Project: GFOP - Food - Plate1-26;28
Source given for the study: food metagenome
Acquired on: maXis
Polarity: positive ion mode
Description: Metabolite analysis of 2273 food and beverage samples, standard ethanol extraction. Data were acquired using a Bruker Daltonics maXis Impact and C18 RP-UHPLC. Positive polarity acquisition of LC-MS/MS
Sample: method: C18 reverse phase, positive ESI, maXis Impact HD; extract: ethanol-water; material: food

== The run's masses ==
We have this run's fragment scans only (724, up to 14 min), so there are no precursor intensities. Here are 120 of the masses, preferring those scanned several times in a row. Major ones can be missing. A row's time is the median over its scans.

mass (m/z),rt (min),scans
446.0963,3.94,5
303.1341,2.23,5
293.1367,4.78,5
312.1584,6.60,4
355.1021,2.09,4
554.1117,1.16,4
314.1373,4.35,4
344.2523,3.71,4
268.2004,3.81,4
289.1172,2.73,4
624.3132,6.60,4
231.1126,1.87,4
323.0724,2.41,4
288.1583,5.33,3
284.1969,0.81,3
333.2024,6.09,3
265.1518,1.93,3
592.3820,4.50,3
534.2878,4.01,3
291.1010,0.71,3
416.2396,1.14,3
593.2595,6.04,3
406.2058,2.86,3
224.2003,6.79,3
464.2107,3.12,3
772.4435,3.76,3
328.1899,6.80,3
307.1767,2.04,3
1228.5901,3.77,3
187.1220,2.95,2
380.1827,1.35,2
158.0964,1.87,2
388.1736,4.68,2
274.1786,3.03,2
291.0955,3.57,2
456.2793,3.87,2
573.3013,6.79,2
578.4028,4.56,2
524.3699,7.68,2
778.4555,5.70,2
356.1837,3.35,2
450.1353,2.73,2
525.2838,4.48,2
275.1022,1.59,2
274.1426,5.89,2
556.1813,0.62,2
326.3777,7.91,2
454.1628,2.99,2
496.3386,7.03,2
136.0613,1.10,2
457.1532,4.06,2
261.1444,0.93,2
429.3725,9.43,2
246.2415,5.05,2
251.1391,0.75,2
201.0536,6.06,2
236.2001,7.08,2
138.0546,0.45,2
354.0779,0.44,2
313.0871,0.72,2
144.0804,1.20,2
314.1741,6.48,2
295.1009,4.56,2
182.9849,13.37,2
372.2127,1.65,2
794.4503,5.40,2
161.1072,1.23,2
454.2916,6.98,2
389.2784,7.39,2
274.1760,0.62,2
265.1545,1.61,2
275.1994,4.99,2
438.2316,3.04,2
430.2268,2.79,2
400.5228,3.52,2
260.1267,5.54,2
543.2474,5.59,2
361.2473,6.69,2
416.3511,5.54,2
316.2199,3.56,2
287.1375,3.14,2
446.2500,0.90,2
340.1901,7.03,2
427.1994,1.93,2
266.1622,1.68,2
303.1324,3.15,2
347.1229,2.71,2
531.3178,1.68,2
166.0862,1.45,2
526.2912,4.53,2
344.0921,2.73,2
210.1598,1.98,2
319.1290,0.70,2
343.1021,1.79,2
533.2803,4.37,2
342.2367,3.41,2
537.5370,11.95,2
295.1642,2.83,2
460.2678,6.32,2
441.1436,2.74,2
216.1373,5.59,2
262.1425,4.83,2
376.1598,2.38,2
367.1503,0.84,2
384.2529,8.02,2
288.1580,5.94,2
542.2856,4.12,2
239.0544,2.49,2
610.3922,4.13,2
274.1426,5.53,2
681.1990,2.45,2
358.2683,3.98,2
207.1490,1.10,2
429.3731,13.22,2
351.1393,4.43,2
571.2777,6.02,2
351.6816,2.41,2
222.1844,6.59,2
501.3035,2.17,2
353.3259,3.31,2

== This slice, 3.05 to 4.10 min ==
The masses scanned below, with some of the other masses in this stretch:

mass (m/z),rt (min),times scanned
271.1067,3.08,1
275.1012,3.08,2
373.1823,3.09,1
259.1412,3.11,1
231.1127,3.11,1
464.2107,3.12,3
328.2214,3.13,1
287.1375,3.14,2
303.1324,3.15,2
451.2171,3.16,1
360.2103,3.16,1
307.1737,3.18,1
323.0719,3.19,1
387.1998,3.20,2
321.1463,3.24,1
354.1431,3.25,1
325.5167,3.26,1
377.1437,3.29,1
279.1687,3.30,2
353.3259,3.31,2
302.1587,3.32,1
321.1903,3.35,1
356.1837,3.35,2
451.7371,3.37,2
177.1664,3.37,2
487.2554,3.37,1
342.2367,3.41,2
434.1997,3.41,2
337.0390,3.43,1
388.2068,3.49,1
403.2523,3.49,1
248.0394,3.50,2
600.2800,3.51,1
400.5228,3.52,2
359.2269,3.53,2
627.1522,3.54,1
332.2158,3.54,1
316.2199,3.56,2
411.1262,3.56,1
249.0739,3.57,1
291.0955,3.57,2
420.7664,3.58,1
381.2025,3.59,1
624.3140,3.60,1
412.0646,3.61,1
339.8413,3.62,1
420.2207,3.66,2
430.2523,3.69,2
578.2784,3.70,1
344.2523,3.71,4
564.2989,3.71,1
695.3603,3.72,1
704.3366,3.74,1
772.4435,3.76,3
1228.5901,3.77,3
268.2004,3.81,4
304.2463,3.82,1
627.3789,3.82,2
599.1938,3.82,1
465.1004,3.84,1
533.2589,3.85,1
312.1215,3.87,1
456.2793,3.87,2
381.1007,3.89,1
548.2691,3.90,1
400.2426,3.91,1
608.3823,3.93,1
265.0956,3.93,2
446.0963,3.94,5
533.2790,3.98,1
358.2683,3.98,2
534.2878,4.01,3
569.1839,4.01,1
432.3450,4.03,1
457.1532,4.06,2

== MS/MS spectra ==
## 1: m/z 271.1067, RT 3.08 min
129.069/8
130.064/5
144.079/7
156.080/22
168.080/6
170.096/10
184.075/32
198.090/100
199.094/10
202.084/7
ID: Tentative formulas, best first: C15H15N2O3+, score 0.85. The first would be C15H14N2O3 as [M+H]+. Assuming C15H15N2O3+: assigned product ions: 202.084 C12H12NO2+, 198.090 C13H12NO+, 184.075 C12H10NO+, 170.096 C12H12N+, 168.080 C12H10N+, 156.080 C11H10N+, 144.079 C10H10N+, 130.064 C9H8N+, 129.069 C10H9+. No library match. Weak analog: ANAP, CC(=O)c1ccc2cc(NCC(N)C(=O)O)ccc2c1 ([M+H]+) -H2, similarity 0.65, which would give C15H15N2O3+.

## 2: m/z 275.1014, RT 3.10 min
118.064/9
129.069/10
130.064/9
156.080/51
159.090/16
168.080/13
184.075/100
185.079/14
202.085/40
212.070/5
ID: Tentative formulas, best first: C14H15N2O4+, score 0.84. The first would be C14H14N2O4 as [M+H]+. Assuming C14H15N2O4+: assigned product ions: 212.070 C13H10NO2+, 202.085 C12H12NO2+, 184.075 C12H10NO+, 168.080 C12H10N+, 159.090 C10H11N2+, 156.080 C11H10N+, 130.064 C9H8N+, 129.069 C10H9+, 118.064 C8H8N+. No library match.

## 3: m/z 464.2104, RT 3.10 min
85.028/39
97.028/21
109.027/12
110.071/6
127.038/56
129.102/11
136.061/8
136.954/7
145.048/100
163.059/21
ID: Likely formula C20H30O11 ([M+NH4]+, ion C20H34NO11+). Estimated probability 0.95. Class: Organooxygen compounds.
Peak assignments:
  163.059: C6H11O5+
  145.048: C6H9O4+
  127.038: C6H7O3+
  109.027: C6H5O2+
  97.028: C5H5O2+
  85.028: C4H5O2+
Candidates for C20H30O11 [M+NH4]+, with the chance of each:
  13% OCC1OC(OCC2OC(OCCc3ccccc3)C(O)C(O)C2O)C(O)C(O)C1O
  7% Phenethyl sophoroside, OCC1OC(OC2C(OCCc3ccccc3)OC(CO)C(O)C2O)C(O)C(O)C1O
  80% other

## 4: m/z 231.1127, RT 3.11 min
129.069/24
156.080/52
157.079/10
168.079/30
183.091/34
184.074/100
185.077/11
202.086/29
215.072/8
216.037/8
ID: Level 4: C13H14N2O2 | [M+H]+.
Peak assignments:
  202.086: C12H12NO2+ (loss of CH3N)
  183.091: C12H11N2+ (loss of CH4O2)
  168.079: C12H10N+ (loss of CH5NO2)
  156.080: C11H10N+ (loss of C2H5NO2)
  129.069: C10H9+

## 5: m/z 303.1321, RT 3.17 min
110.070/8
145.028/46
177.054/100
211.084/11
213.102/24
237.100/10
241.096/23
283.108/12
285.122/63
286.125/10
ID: The ion is C16H19N2O4+. Estimated probability 0.94.
Peak assignments:
  285.122: C16H17N2O3+ (loss of H2O)
  241.096: C14H13N2O2+ (loss of C2H6O2)
  237.100: C15H13N2O+
  213.102: C13H13N2O+ (loss of C3H6O3)
  211.084: C13H11N2O+ (loss of C3H8O3)
  177.054: C10H9O3+
  145.028: C9H5O2+

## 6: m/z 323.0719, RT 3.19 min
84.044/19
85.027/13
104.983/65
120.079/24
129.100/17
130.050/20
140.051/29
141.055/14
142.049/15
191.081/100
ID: [M+H]+ of C11H18N2O5S2; best candidate, uncertain: gamma-glutamyl-S-allylmercaptocysteine, C=CCSSCC(NC(=O)CCC(N)C(=O)O)C(=O)O. Estimated probability 0.70.
Peak assignments:
  191.081: C10H11N2O2+
  142.049: C6H8NO3+
  141.055: C7H9O3+
  140.051: C7H10NS+
  130.050: C5H8NO3+
  120.079: C8H10N+
  85.027: C4H5O2+
  84.044: C4H6NO+
Candidates for C11H18N2O5S2 [M+H]+, with the chance of each:
  70% gamma-glutamyl-S-allylmercaptocysteine, C=CCSSCC(NC(=O)CCC(N)C(=O)O)C(=O)O
  30% other

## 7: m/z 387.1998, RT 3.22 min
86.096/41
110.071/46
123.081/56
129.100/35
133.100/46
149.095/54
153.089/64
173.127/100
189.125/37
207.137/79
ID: Mass differences fit C6H12O6 to 207.137. By mass alone: 133.100 C10H13+, 123.081 C8H11O+, 86.096 C5H12N+. No formula scored well. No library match.

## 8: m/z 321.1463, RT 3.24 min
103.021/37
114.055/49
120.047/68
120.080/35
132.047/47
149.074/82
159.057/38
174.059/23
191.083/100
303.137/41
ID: Mass differences fit H2O to 303.137. Tentative formulas, best first: C13H25N2O5S+, score 0.53. The first would be C13H24N2O5S as [M+H]+. Assuming C13H25N2O5S+: assigned ions: 303.137 C13H23N2O4S+, 191.083 C7H15N2O2S+, 174.059 C7H12NO2S+, 159.057 C6H11N2OS+, 149.074 C5H13N2OS+, 132.047 C5H10NOS+, 120.080 C8H10N+, 120.047 C4H10NOS+, 114.055 C5H8NO2+, 103.021 C4H7OS+. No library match.

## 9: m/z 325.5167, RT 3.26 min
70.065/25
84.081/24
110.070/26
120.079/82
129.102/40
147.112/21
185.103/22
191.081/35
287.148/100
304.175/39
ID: By mass alone: 84.081 C5H10N+, 70.065 C4H8N+. No formula scored well. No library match.

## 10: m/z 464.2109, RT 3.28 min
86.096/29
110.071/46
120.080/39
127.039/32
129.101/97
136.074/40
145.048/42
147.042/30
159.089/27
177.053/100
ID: By mass alone: 86.096 C5H12N+. No formula scored well. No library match.

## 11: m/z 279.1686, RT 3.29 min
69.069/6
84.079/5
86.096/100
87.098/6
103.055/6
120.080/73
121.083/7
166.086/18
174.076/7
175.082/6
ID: [M+H]+ of C15H22N2O3; a weak lead is H-Leu-Phe-OH, CC(C)CC(N)C(=O)NC(Cc1ccccc1)C(=O)O or something close to it. Estimated probability 0.68. Class: Carboxylic acids and derivatives.
Peak assignments:
  166.086: C9H12NO2+
  120.080: C8H10N+
  86.096: C5H12N+
  69.069: C5H9+
Candidates for C15H22N2O3 [M+H]+, with the chance of each:
  31% H-Leu-Phe-OH, CC(C)CC(N)C(=O)NC(Cc1ccccc1)C(=O)O
  11% Phenylalanylisoleucine, CCC(C)C(NC(=O)C(N)Cc1ccccc1)C(=O)O
  8% H-Ile-Phe, CCC(C)C(N)C(=O)NC(Cc1ccccc1)C(=O)O
  3% H-Phe-Leu-OH, CC(C)CC(NC(=O)C(N)Cc1ccccc1)C(=O)O
  47% other

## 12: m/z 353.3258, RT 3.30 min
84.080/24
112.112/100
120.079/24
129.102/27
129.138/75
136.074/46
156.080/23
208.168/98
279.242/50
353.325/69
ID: Tentative composition C20H41N4O+. Estimated probability 0.78.
Peak assignments:
  353.325: C20H41N4O+ precursor
  279.242: C17H31N2O+ (loss of C3H10N2)
  208.168: C13H22NO+
  156.080: C11H10N+
  129.138: C7H17N2+
  129.102: C6H13N2O+
  120.079: C8H10N+
  112.112: C7H14N+
  84.080: C5H10N+

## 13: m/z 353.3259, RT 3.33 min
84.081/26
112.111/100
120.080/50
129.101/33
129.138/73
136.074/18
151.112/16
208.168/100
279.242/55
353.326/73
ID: Tentative composition C20H41N4O+. Estimated probability 0.78.
Peak assignments:
  353.326: C20H41N4O+ precursor
  279.242: C17H31N2O+ (loss of C3H10N2)
  208.168: C13H22NO+
  151.112: C10H15O+
  136.074: C8H10NO+
  129.138: C7H17N2+
  129.101: C6H13N2O+
  120.080: C8H10N+
  112.111: C7H14N+
  84.081: C5H10N+

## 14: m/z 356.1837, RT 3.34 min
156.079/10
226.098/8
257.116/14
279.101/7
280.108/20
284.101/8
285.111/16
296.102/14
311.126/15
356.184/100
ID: The ion is C21H26NO4+. Estimated probability 1.00.
Peak assignments:
  356.184: C21H26NO4+ precursor
  311.126: C19H19O4+ (loss of C2H7N)
  285.111: C17H17O4+ (loss of C4H9N)
  279.101: C18H15O3+
  257.116: C16H17O3+ (loss of C5H9NO)
  156.079: C11H10N+

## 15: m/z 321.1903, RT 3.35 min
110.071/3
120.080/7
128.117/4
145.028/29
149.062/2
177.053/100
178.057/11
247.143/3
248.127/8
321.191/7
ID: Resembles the [M+H]+ spectrum of Feruloyl agmatine (COc1cc(C=CC(=O)NCCCCN=C(N)N)ccc1O, m/z 307.1765); the precursor differs by +CH2. That gives C16H24N4O3 ([M+H]+). Treat the relationship as a lead only.
Peak assignments:
  321.191: C16H25N4O3+ precursor
  248.127: C14H18NO3+ (loss of C2H7N3)
  247.143: C14H19N2O2+ (loss of C2H6N2O)
  177.053: C10H9O3+
  145.028: C9H5O2+
  128.117: C6H14N3+

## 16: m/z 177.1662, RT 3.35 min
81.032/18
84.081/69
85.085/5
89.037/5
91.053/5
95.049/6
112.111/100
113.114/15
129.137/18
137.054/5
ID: No formula scored well. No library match.

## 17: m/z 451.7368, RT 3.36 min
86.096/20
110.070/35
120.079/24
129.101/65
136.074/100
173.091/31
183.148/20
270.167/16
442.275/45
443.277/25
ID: By mass alone: 86.096 C5H12N+. No formula scored well. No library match.

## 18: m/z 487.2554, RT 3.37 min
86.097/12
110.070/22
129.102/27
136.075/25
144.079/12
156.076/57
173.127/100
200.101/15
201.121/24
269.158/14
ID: By mass alone: 86.097 C5H12N+. No formula scored well. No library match.

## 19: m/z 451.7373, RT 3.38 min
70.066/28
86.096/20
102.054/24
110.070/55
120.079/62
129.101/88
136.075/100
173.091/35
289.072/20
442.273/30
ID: By mass alone: 102.054 C4H8NO2+, 86.096 C5H12N+, 70.066 C4H8N+. No formula scored well. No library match.

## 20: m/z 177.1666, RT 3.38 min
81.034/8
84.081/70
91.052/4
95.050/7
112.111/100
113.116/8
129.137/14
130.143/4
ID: No formula scored well. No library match.

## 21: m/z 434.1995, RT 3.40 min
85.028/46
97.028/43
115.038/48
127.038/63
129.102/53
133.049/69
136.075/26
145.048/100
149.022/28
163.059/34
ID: The ion is C19H32NO10+. Estimated probability 0.99. Class: Organooxygen compounds.
Peak assignments:
  163.059: C6H11O5+
  149.022: C8H5O3+
  145.048: C6H9O4+
  133.049: C5H9O4+
  127.038: C6H7O3+
  115.038: C5H7O3+
  97.028: C5H5O2+
  85.028: C4H5O2+

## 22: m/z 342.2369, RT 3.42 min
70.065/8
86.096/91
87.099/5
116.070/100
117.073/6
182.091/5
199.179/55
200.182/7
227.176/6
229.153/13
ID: [M+H]+ of C17H31N3O4; a weak lead is Ile-Ile-Pro, CCC(C)C(N)C(=O)NC(C(=O)N1CCCC1C(=O)O)C(C)CC or something close to it. Estimated probability 0.52. Class: Carboxylic acids and derivatives.
Peak assignments:
  229.153: C11H21N2O3+
  227.176: C12H23N2O2+
  199.179: C11H23N2O+
  182.091: C8H12N3O2+
  116.070: C5H10NO2+
  86.096: C5H12N+
  70.065: C4H8N+
Candidates for C17H31N3O4 [M+H]+, with the chance of each:
  25% Ile-Ile-Pro, CCC(C)C(N)C(=O)NC(C(=O)N1CCCC1C(=O)O)C(C)CC
  8% Ile-Leu-Pro, CCC(C)C(N)C(=O)NC(CC(C)C)C(=O)N1CCCC1C(=O)O
  5% Leu-Ile-Pro, CCC(C)C(NC(=O)C(N)CC(C)C)C(=O)N1CCCC1C(=O)O
  5% Leu-Leu-Pro, CC(C)CC(N)C(=O)NC(CC(C)C)C(=O)N1CCCC1C(=O)O
  57% other

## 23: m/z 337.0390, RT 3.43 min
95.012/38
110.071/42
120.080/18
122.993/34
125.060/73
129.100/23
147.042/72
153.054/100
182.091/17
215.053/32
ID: Tentative formulas, best first: C8H15N2NaO9P+, score 0.62. The first would be C8H15N2O9P as [M+Na]+. Assuming C8H15N2NaO9P+: fragment formulas: 215.053 C7H12NaO6+, 125.060 C7H9O2+, 120.080 C8H10N+, 95.012 C5H3O2+. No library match.

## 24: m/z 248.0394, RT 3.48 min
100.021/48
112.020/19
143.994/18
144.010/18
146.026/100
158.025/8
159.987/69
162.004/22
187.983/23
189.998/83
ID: Tentative formulas, best first: C9H14NO3S2+, score 0.12. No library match.

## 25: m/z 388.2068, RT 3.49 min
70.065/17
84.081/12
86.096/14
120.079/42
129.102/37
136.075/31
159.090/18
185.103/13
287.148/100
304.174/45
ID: By mass alone: 86.096 C5H12N+, 84.081 C5H10N+, 70.065 C4H8N+. Tentative formulas, best first: C17H30N3O7+, score 0.14. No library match.

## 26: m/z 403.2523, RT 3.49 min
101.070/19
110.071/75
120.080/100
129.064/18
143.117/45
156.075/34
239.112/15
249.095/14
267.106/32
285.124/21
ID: Tentative composition C18H35N4O6+. A better scan would help confirm this. Estimated probability 0.54.
Peak assignments:
  156.075: C6H10N3O2+
  143.117: C7H15N2O+
  129.064: C5H9N2O2+
  120.080: C8H10N+
  110.071: C5H8N3+
  101.070: C4H9N2O+

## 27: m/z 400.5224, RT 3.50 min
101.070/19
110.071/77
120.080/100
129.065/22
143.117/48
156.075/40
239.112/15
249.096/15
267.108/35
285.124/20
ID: By mass alone: 120.080 C8H10N+, 101.070 C4H9N2O+. No formula scored well. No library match.

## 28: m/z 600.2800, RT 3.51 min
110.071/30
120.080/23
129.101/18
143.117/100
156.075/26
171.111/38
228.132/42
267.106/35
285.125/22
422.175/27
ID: By mass alone: 120.080 C8H10N+. No formula scored well. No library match.

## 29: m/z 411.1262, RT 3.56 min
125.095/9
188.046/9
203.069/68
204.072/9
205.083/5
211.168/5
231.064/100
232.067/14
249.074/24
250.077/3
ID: Likely formula C19H22O10 ([M+H]+, ion C19H23O10+). Estimated probability 0.86.
Peak assignments:
  249.074: C13H13O5+
  231.064: C13H11O4+
  205.083: C12H13O3+
  203.069: C12H11O3+
  125.095: C8H13O+

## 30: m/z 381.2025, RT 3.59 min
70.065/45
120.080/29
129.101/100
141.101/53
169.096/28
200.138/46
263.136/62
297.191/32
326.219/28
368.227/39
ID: By mass alone: 120.080 C8H10N+, 70.065 C4H8N+. No formula scored well. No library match.

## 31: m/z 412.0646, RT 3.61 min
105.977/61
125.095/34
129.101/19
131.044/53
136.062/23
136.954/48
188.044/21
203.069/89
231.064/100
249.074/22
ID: No formula scored well. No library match.

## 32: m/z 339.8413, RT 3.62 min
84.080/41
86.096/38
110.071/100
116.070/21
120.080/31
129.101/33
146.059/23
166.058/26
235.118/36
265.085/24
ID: By mass alone: 116.070 C5H10NO2+, 86.096 C5H12N+, 84.080 C5H10N+. No formula scored well. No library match.

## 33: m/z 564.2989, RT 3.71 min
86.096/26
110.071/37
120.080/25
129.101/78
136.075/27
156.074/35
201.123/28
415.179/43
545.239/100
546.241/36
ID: Tentative composition C25H43N5NaO8+. Another ion of the same compound would help confirm this. Estimated probability 0.70.
Peak assignments:
  156.074: C4H11N3NaO2+
  136.075: C8H10NO+
  129.101: C6H13N2O+
  120.080: C8H10N+
  110.071: C5H8N3+
  86.096: C5H12N+

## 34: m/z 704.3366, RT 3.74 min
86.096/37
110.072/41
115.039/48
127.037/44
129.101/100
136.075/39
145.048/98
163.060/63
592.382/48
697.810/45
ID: By mass alone: 86.096 C5H12N+. No formula scored well. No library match.

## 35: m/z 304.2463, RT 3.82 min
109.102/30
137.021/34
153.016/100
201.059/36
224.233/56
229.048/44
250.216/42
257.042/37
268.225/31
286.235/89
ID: Tentative composition C16H34NO4+.

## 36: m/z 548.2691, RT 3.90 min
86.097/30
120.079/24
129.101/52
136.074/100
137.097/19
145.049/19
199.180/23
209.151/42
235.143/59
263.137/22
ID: By mass alone: 137.097 C9H13O+, 86.097 C5H12N+. No formula scored well. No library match.

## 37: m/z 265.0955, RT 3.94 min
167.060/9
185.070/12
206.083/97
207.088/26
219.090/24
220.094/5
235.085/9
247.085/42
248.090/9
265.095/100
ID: [M+H]+ of C16H12N2O2, probably Perlolyrine, OCc1ccc(-c2nccc3c2[nH]c2ccccc23)o1. Estimated probability 0.74.
Peak assignments:
  265.095: C16H13N2O2+ precursor
  247.085: C16H11N2O+ (loss of H2O)
  235.085: C15H11N2O+ (loss of CH2O)
  219.090: C15H11N2+ (loss of CH2O2)
  185.070: C11H9N2O+ (loss of C5H4O)
  167.060: C11H7N2+ from *c1nccc2c1[nH]c1ccccc12
Candidates for C16H12N2O2 [M+H]+, with the chance of each:
  74% Perlolyrine, OCc1ccc(-c2nccc3c2[nH]c2ccccc23)o1
  26% other

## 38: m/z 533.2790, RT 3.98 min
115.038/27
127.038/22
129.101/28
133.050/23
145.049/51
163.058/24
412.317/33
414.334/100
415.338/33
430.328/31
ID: By mass alone: 115.038 C5H7O3+. No formula scored well. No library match.

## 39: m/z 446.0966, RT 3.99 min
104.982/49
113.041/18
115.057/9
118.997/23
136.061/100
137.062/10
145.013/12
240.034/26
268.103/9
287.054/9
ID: No formula scored well. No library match.

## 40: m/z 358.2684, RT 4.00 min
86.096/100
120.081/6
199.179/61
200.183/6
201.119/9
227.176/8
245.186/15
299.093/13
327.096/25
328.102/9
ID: Likely formula C18H35N3O4 ([M+H]+, ion C18H36N3O4+). Estimated probability 0.93.
Peak assignments:
  245.186: C12H25N2O3+
  227.176: C12H23N2O2+
  199.179: C11H23N2O+
  120.081: C8H10N+
  86.096: C5H12N+
Candidates for C18H35N3O4 [M+H]+, with the chance of each:
  15% Leu-leu-leu, CC(C)CC(N)C(=O)NC(CC(C)C)C(=O)NC(CC(C)C)C(=O)O
  4% Ile-Ile-Ile, CCC(C)C(N)C(=O)NC(C(=O)NC(C(=O)O)C(C)CC)C(C)CC
  81% other

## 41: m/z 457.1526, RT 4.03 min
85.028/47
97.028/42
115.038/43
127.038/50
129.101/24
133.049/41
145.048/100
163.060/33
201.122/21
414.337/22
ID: Mass differences fit C12H20O10 to 133.049. By mass alone: 85.028 C4H5O2+. No formula scored well. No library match.

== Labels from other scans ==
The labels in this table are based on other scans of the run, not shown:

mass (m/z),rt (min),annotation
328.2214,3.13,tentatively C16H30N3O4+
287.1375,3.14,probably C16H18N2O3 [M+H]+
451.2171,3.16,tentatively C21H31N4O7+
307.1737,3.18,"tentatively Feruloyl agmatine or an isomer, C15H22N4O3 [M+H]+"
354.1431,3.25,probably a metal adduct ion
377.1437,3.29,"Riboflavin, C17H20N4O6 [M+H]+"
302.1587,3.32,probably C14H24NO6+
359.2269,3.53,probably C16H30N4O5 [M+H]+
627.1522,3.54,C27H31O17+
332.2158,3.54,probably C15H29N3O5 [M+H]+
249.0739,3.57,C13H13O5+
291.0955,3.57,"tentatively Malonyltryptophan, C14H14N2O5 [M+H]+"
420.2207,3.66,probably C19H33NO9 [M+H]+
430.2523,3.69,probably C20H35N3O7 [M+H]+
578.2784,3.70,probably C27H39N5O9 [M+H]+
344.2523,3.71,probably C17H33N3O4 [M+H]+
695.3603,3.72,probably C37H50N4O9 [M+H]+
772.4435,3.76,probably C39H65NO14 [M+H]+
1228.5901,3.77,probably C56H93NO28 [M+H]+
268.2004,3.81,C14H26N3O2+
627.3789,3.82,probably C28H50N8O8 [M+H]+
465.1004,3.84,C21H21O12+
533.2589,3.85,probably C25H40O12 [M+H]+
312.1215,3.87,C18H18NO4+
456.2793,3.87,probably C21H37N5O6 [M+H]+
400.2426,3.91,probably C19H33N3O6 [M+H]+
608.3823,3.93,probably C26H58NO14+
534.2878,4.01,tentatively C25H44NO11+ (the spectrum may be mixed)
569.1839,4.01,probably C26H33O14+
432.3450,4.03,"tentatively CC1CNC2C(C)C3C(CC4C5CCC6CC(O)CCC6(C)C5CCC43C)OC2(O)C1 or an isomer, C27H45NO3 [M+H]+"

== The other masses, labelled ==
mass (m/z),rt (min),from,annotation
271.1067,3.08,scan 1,unknown
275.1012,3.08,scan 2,unknown
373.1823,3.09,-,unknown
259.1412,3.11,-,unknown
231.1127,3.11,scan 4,probably C13H14N2O2 [M+H]+
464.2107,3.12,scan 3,probably C20H30O11 [M+NH4]+
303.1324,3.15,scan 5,C16H19N2O4+
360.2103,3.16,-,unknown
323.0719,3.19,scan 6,"tentatively gamma-glutamyl-S-allylmercaptocysteine, C11H18N2O5S2 [M+H]+"
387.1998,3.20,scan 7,unknown
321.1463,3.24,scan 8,unknown
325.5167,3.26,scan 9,unknown
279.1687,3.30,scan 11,"tentatively H-Leu-Phe-OH or an isomer, C15H22N2O3 [M+H]+"
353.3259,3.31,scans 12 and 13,tentatively C20H41N4O+
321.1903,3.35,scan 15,probably C16H24N4O3 [M+H]+
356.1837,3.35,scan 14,C21H26NO4+
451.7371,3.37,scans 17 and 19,unknown
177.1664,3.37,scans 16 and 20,unknown
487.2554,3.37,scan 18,unknown
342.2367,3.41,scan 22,"tentatively Ile-Ile-Pro or an isomer, C17H31N3O4 [M+H]+"
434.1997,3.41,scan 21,C19H32NO10+
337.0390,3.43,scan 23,unknown
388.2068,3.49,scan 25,unknown
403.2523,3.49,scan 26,tentatively C18H35N4O6+
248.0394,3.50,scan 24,unknown
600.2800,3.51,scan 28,unknown
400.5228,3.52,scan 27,unknown
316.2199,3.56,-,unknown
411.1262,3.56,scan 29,probably C19H22O10 [M+H]+
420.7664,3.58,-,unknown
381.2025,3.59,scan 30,unknown
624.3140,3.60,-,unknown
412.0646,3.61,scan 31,unknown
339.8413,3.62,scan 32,unknown
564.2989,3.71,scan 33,tentatively C25H43N5NaO8+
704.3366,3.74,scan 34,unknown
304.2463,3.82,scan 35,tentatively C16H34NO4+
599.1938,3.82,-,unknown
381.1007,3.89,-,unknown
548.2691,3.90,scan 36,unknown
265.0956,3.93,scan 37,"likely Perlolyrine, C16H12N2O2 [M+H]+"
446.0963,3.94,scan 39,unknown
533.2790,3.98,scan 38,unknown
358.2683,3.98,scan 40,probably C18H35N3O4 [M+H]+
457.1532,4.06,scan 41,unknown